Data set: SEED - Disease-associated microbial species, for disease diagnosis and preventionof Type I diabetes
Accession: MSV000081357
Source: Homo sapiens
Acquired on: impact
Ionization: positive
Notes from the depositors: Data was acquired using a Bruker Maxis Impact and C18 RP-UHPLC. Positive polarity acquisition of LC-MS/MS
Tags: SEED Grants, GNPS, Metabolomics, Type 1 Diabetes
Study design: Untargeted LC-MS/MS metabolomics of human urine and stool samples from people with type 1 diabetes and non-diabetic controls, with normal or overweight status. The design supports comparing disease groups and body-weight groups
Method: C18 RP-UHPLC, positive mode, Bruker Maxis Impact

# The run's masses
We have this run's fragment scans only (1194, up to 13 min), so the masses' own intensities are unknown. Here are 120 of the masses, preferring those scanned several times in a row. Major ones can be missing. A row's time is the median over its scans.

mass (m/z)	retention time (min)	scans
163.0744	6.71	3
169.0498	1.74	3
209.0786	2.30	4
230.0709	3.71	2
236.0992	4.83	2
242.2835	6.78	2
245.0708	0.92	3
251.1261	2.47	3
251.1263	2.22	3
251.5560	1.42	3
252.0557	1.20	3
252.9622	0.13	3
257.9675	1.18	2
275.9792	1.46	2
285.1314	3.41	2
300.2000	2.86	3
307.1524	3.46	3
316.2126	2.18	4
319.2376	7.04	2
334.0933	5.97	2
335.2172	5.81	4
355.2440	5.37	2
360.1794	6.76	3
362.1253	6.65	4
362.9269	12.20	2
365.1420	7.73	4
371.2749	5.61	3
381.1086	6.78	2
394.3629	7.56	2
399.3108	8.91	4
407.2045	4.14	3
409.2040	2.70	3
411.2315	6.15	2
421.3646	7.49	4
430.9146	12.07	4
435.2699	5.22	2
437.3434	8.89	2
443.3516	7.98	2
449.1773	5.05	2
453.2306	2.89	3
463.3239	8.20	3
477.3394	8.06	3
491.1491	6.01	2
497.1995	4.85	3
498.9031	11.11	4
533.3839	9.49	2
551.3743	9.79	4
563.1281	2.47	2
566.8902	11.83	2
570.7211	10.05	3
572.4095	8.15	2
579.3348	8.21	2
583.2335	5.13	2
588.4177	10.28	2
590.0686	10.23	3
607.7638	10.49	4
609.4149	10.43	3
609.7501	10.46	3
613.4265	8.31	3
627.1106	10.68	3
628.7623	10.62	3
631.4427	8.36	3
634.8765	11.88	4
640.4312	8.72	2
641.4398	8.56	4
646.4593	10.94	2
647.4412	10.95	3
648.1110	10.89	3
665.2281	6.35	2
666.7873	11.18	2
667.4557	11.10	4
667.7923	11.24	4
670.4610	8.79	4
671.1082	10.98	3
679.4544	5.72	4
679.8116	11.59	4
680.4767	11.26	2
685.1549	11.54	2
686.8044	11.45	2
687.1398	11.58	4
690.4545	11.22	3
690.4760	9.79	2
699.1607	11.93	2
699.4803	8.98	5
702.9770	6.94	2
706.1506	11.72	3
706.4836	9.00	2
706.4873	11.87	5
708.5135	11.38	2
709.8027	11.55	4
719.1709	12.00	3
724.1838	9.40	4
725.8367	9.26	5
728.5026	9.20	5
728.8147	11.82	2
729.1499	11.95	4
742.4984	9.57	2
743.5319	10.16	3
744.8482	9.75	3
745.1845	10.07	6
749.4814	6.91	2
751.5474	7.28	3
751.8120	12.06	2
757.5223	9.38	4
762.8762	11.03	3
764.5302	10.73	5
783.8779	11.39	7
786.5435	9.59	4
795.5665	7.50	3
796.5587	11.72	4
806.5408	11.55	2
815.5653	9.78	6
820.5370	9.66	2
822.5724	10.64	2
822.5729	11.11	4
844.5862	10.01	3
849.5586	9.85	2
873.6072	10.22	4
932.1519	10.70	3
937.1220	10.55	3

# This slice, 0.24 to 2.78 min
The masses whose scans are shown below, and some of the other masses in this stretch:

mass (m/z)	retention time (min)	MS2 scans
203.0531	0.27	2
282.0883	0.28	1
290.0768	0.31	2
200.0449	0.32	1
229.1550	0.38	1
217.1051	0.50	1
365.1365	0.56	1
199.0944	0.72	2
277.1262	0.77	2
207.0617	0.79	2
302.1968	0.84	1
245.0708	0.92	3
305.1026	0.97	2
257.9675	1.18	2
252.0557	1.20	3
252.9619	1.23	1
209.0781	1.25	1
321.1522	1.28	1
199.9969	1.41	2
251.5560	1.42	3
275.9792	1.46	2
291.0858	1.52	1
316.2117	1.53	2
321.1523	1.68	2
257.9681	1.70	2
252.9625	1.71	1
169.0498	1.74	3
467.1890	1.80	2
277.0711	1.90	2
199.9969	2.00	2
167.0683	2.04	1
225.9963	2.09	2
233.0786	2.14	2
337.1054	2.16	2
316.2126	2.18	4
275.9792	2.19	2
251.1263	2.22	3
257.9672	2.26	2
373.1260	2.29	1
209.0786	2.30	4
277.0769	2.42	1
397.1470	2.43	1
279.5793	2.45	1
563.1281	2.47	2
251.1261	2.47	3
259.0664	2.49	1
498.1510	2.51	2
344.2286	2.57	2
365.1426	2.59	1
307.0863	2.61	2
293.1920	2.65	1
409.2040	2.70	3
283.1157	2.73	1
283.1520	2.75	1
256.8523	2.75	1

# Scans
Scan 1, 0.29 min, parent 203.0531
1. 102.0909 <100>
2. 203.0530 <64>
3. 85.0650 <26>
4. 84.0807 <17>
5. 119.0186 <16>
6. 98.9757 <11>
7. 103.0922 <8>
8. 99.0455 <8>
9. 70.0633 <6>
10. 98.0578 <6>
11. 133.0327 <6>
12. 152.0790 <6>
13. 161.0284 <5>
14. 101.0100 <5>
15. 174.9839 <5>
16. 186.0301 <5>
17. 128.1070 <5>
No formula scored well. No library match.

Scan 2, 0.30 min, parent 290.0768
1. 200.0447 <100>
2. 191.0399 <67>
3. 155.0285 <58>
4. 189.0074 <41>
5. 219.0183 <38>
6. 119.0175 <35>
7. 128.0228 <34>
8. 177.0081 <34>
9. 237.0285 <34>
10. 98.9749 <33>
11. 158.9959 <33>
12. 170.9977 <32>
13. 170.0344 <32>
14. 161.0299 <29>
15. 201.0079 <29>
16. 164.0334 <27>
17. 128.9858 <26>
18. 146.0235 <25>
Losses from the precursor: C6H10O5 to 128.0228. No formula scored well. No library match.

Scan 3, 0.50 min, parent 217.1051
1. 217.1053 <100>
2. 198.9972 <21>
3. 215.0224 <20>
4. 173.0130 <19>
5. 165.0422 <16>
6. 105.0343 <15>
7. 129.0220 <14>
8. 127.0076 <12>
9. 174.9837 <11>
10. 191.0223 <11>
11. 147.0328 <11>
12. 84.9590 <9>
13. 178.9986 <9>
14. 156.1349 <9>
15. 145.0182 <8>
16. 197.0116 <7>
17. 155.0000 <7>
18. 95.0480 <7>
Ion formula probably C10H17O5+. May be an in-source fragment. Some main peaks are unassigned, so the spectrum may be mixed.

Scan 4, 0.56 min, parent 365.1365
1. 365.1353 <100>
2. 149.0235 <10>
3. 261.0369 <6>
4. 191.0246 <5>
Ion formula C20H22NaO5+; adduct and structure open. This ion alone may not settle the call.

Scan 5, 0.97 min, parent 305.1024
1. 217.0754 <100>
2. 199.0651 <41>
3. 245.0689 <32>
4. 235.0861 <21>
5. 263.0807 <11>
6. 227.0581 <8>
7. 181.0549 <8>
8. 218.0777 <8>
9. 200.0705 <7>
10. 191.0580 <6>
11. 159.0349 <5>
Reads as metal adduct ion.

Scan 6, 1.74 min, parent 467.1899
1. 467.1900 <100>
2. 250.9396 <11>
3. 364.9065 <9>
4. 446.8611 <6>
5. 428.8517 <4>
Ion formula probably C21H32NaO10+. This ion alone may not settle the call.

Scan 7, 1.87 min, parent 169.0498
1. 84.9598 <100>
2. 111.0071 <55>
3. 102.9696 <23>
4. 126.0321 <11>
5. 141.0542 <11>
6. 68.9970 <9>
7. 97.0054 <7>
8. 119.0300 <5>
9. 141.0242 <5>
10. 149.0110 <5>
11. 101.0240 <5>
Losses from the precursor: CO to 141.0542. Fragments: 141.0542 C7H9O3+, 111.0071 C5H3O3+, 101.0240 C4H5O3+, 68.9970 C3HO2+. Ion formula C8H9O4+; adduct and structure open. Some main peaks are unassigned, so the spectrum may be mixed.

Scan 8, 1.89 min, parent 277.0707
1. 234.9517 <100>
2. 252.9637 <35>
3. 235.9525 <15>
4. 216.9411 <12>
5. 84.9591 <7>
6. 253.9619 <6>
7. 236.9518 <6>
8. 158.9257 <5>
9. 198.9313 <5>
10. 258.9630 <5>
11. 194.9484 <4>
Reads as inorganic or metal-containing ion.

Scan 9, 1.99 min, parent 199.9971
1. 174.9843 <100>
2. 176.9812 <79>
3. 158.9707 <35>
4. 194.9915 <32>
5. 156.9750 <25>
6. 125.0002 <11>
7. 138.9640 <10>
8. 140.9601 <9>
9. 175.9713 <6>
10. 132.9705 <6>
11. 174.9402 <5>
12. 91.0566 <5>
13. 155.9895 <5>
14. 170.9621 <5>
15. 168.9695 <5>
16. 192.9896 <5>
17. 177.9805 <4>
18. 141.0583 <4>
Reads as inorganic or metal-containing ion.

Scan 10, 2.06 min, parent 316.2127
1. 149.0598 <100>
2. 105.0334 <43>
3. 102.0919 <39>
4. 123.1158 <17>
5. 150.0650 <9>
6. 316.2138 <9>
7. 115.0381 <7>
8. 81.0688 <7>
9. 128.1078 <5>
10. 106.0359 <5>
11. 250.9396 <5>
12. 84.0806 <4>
Ion formula probably C16H30NO5+. A better scan would help confirm this.

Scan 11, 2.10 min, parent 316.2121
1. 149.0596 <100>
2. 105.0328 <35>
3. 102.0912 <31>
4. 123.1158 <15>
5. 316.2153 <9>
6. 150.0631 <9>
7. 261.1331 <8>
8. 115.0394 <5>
Ion formula probably C16H30NO5+. A better scan would help confirm this.

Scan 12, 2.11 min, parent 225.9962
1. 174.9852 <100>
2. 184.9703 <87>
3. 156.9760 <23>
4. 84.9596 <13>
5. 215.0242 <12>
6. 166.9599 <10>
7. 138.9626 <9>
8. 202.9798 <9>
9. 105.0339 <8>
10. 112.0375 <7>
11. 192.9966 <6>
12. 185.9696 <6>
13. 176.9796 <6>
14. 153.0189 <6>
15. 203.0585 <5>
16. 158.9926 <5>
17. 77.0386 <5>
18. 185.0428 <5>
Reads as inorganic or metal-containing ion.

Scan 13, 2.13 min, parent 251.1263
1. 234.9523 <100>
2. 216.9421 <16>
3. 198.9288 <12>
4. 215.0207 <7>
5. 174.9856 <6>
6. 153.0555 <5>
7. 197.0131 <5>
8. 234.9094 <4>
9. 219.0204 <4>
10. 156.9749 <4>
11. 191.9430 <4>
Likely formula C12H20O4 ([M+Na]+, ion C12H20NaO4+). Some main peaks are unassigned, so the spectrum may be mixed.

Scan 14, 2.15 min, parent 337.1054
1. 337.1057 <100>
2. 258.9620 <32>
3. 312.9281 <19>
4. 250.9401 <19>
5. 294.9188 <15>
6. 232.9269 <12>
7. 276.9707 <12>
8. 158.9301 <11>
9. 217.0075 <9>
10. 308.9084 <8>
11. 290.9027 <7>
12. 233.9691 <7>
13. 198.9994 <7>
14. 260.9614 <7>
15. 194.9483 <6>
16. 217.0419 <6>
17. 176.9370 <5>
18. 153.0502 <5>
Ion formula probably C18H18NaO5+. This ion alone may not settle the call. Some main peaks are unassigned, so the spectrum may be mixed.

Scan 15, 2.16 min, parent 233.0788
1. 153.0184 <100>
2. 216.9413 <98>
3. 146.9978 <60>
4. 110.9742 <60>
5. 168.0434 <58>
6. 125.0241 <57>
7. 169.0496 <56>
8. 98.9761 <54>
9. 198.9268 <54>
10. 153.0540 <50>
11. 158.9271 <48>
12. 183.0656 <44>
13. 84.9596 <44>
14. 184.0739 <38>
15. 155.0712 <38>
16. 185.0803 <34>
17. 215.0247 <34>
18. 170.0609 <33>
Reads as calcium adduct ion (CaC8H19NO2S+).

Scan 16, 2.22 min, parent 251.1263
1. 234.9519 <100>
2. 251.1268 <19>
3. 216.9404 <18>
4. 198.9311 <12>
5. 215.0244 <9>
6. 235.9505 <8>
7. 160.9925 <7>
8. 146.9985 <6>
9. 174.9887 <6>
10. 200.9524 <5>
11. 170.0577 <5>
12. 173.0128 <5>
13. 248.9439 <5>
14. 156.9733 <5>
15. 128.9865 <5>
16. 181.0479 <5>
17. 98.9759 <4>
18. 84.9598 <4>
Likely formula C12H20O4 ([M+Na]+, ion C12H20NaO4+). Some main peaks are unassigned, so the spectrum may be mixed.

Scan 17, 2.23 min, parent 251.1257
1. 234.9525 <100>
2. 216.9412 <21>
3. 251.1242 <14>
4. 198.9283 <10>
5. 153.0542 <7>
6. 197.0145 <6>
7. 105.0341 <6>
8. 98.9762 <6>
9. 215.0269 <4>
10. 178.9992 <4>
Likely formula C12H20O4 ([M+Na]+, ion C12H20NaO4+). Some main peaks are unassigned, so the spectrum may be mixed.

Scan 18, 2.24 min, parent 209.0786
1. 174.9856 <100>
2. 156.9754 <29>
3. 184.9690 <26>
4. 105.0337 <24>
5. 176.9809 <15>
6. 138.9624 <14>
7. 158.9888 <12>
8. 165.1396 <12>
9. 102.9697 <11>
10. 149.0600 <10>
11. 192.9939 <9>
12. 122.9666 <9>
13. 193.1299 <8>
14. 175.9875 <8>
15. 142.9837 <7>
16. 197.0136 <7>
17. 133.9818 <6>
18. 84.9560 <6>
Reads as inorganic or metal-containing ion. A better scan would help confirm this.

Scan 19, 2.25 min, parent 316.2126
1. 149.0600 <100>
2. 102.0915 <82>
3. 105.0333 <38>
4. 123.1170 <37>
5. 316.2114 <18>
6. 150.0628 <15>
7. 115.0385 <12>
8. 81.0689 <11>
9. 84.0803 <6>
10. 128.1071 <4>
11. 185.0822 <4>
Assigned ions: 149.0600 C9H9O2+, 102.0915 C5H12NO+. Likely formula C16H29NO5 ([M+H]+, ion C16H30NO5+). Class: Fatty Acyls.
Chance of each structure for C16H29NO5 [M+H]+: COC(=O)CCC(=O)OCCN1C(C)(C)CC(O)CC1(C)C (0.21) | COC(=O)CCC(=O)OC1CC(C)(C)N(CCO)C(C)(C)C1 (in silico) (0.06) | other (0.73)

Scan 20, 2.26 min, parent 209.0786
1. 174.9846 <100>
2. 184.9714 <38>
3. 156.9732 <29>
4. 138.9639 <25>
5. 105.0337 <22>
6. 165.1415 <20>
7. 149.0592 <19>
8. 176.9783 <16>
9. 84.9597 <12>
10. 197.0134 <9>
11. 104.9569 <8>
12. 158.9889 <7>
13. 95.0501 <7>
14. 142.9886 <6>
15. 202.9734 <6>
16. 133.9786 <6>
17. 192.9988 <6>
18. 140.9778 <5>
Reads as inorganic or metal-containing ion. A better scan would help confirm this.

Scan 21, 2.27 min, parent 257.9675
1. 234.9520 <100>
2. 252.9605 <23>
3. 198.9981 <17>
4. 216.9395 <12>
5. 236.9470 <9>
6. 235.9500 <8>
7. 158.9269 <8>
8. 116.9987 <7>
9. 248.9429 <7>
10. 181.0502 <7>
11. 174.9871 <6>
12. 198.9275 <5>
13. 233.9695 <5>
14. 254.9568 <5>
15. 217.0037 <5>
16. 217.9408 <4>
Reads as inorganic or metal-containing ion.

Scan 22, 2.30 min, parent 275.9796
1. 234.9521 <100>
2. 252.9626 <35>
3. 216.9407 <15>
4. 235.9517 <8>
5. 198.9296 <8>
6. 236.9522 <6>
Reads as inorganic or metal-containing ion.

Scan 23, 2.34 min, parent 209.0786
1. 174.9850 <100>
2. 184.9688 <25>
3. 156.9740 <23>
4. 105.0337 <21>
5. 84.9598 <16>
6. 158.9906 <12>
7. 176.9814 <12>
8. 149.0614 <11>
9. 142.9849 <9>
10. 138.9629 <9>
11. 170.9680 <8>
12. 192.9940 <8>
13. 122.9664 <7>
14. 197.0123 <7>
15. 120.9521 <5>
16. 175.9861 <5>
Ion formula probably C11H13O4+. A better scan would help confirm this. Some main peaks are unassigned, so the spectrum may be mixed.

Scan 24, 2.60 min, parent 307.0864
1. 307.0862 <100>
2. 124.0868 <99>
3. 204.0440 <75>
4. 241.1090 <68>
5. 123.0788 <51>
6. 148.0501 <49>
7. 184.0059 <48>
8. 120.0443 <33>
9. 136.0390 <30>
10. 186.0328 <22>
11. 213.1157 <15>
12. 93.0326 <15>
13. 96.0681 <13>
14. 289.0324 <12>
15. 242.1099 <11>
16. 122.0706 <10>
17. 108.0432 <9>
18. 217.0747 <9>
Peaks explained: 241.1090 C13H13N4O+, 204.0440 C6H10N3O3S+, 148.0501 C7H6N3O+, 124.0868 C6H10N3+. [M+H]+ of C13H14N4O3S, probably Cc1cc(C)nc(NS(=O)(=O)c2ccc(NC=O)cc2)n1. Class: Benzene and substituted derivatives.
Chance of each structure for C13H14N4O3S [M+H]+: Cc1cc(C)nc(NS(=O)(=O)c2ccc(NC=O)cc2)n1 (0.72) | other (0.28)

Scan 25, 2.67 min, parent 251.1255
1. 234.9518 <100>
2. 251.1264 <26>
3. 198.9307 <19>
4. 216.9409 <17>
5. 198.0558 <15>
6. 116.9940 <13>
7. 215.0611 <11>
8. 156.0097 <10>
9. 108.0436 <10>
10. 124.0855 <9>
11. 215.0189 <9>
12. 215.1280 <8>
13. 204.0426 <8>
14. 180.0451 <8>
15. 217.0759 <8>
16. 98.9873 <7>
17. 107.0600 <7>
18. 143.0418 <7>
Ion formula probably C12H20NaO4+. A better scan would help confirm this. Some main peaks are unassigned, so the spectrum may be mixed.

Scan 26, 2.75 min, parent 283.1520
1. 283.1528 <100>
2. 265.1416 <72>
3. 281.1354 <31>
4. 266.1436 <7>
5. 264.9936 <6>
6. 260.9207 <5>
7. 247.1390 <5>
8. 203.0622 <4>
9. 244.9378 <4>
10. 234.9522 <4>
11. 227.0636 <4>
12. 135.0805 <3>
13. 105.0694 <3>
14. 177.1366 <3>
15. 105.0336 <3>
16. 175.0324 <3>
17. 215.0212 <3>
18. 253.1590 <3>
Losses from the precursor: H2O to 265.1416. Formula candidates: C15H23O5+ 0.56; C10H23N2O7+ 0.08. The first would be C15H22O5 as [M+H]+. Assuming C15H23O5+: fragment formulas: 265.1416 C15H21O4+, 135.0805 C9H11O+, 105.0694 C8H9+, 105.0336 C7H5O+. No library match.

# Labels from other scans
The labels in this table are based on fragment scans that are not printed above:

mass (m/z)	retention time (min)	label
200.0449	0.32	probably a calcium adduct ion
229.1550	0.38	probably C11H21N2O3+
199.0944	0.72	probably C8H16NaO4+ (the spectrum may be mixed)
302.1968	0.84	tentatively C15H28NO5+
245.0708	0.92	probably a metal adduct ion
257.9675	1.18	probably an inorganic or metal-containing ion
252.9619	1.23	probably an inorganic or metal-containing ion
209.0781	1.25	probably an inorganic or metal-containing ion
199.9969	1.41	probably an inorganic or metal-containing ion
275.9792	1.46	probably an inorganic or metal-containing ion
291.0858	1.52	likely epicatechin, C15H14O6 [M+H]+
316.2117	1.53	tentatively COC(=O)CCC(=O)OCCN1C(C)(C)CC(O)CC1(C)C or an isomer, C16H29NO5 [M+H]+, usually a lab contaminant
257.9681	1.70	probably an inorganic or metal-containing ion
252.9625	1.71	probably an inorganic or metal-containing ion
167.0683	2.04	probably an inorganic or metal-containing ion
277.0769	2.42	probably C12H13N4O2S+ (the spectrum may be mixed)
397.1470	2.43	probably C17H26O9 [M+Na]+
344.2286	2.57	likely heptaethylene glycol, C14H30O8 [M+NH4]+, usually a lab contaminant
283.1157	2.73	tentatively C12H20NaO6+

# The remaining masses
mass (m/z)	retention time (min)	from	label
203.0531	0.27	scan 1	no label
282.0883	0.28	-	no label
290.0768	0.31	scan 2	no label
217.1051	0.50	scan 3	tentatively C10H17O5+ (the spectrum may be mixed)
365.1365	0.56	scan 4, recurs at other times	probably C20H22NaO5+ (perhaps background, or a peak's tail)
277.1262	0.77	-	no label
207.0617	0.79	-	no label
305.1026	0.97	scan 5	probably a metal adduct ion
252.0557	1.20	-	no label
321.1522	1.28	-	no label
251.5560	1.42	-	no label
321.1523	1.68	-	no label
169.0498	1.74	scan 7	probably C8H9O4+ (the spectrum may be mixed)
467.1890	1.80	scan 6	tentatively C21H32NaO10+
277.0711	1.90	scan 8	probably an inorganic or metal-containing ion
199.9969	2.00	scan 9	probably an inorganic or metal-containing ion
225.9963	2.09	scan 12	probably an inorganic or metal-containing ion
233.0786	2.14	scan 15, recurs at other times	probably a calcium adduct ion (perhaps background, or a peak's tail)
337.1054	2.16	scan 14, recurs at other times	tentatively C18H18NaO5+ (the spectrum may be mixed) (perhaps background, or a peak's tail)
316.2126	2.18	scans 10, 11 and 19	probably C16H29NO5 [M+H]+
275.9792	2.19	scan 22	probably an inorganic or metal-containing ion
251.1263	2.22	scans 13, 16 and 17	probably C12H20O4 [M+Na]+ (the spectrum may be mixed)
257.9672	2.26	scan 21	probably an inorganic or metal-containing ion
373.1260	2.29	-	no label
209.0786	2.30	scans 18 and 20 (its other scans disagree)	probably an inorganic or metal-containing ion
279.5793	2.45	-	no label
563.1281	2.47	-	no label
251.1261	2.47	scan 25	tentatively C12H20NaO4+ (the spectrum may be mixed)
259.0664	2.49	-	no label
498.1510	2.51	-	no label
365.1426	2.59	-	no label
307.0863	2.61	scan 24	likely Cc1cc(C)nc(NS(=O)(=O)c2ccc(NC=O)cc2)n1, C13H14N4O3S [M+H]+
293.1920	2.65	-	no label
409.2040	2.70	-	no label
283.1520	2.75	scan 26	no label
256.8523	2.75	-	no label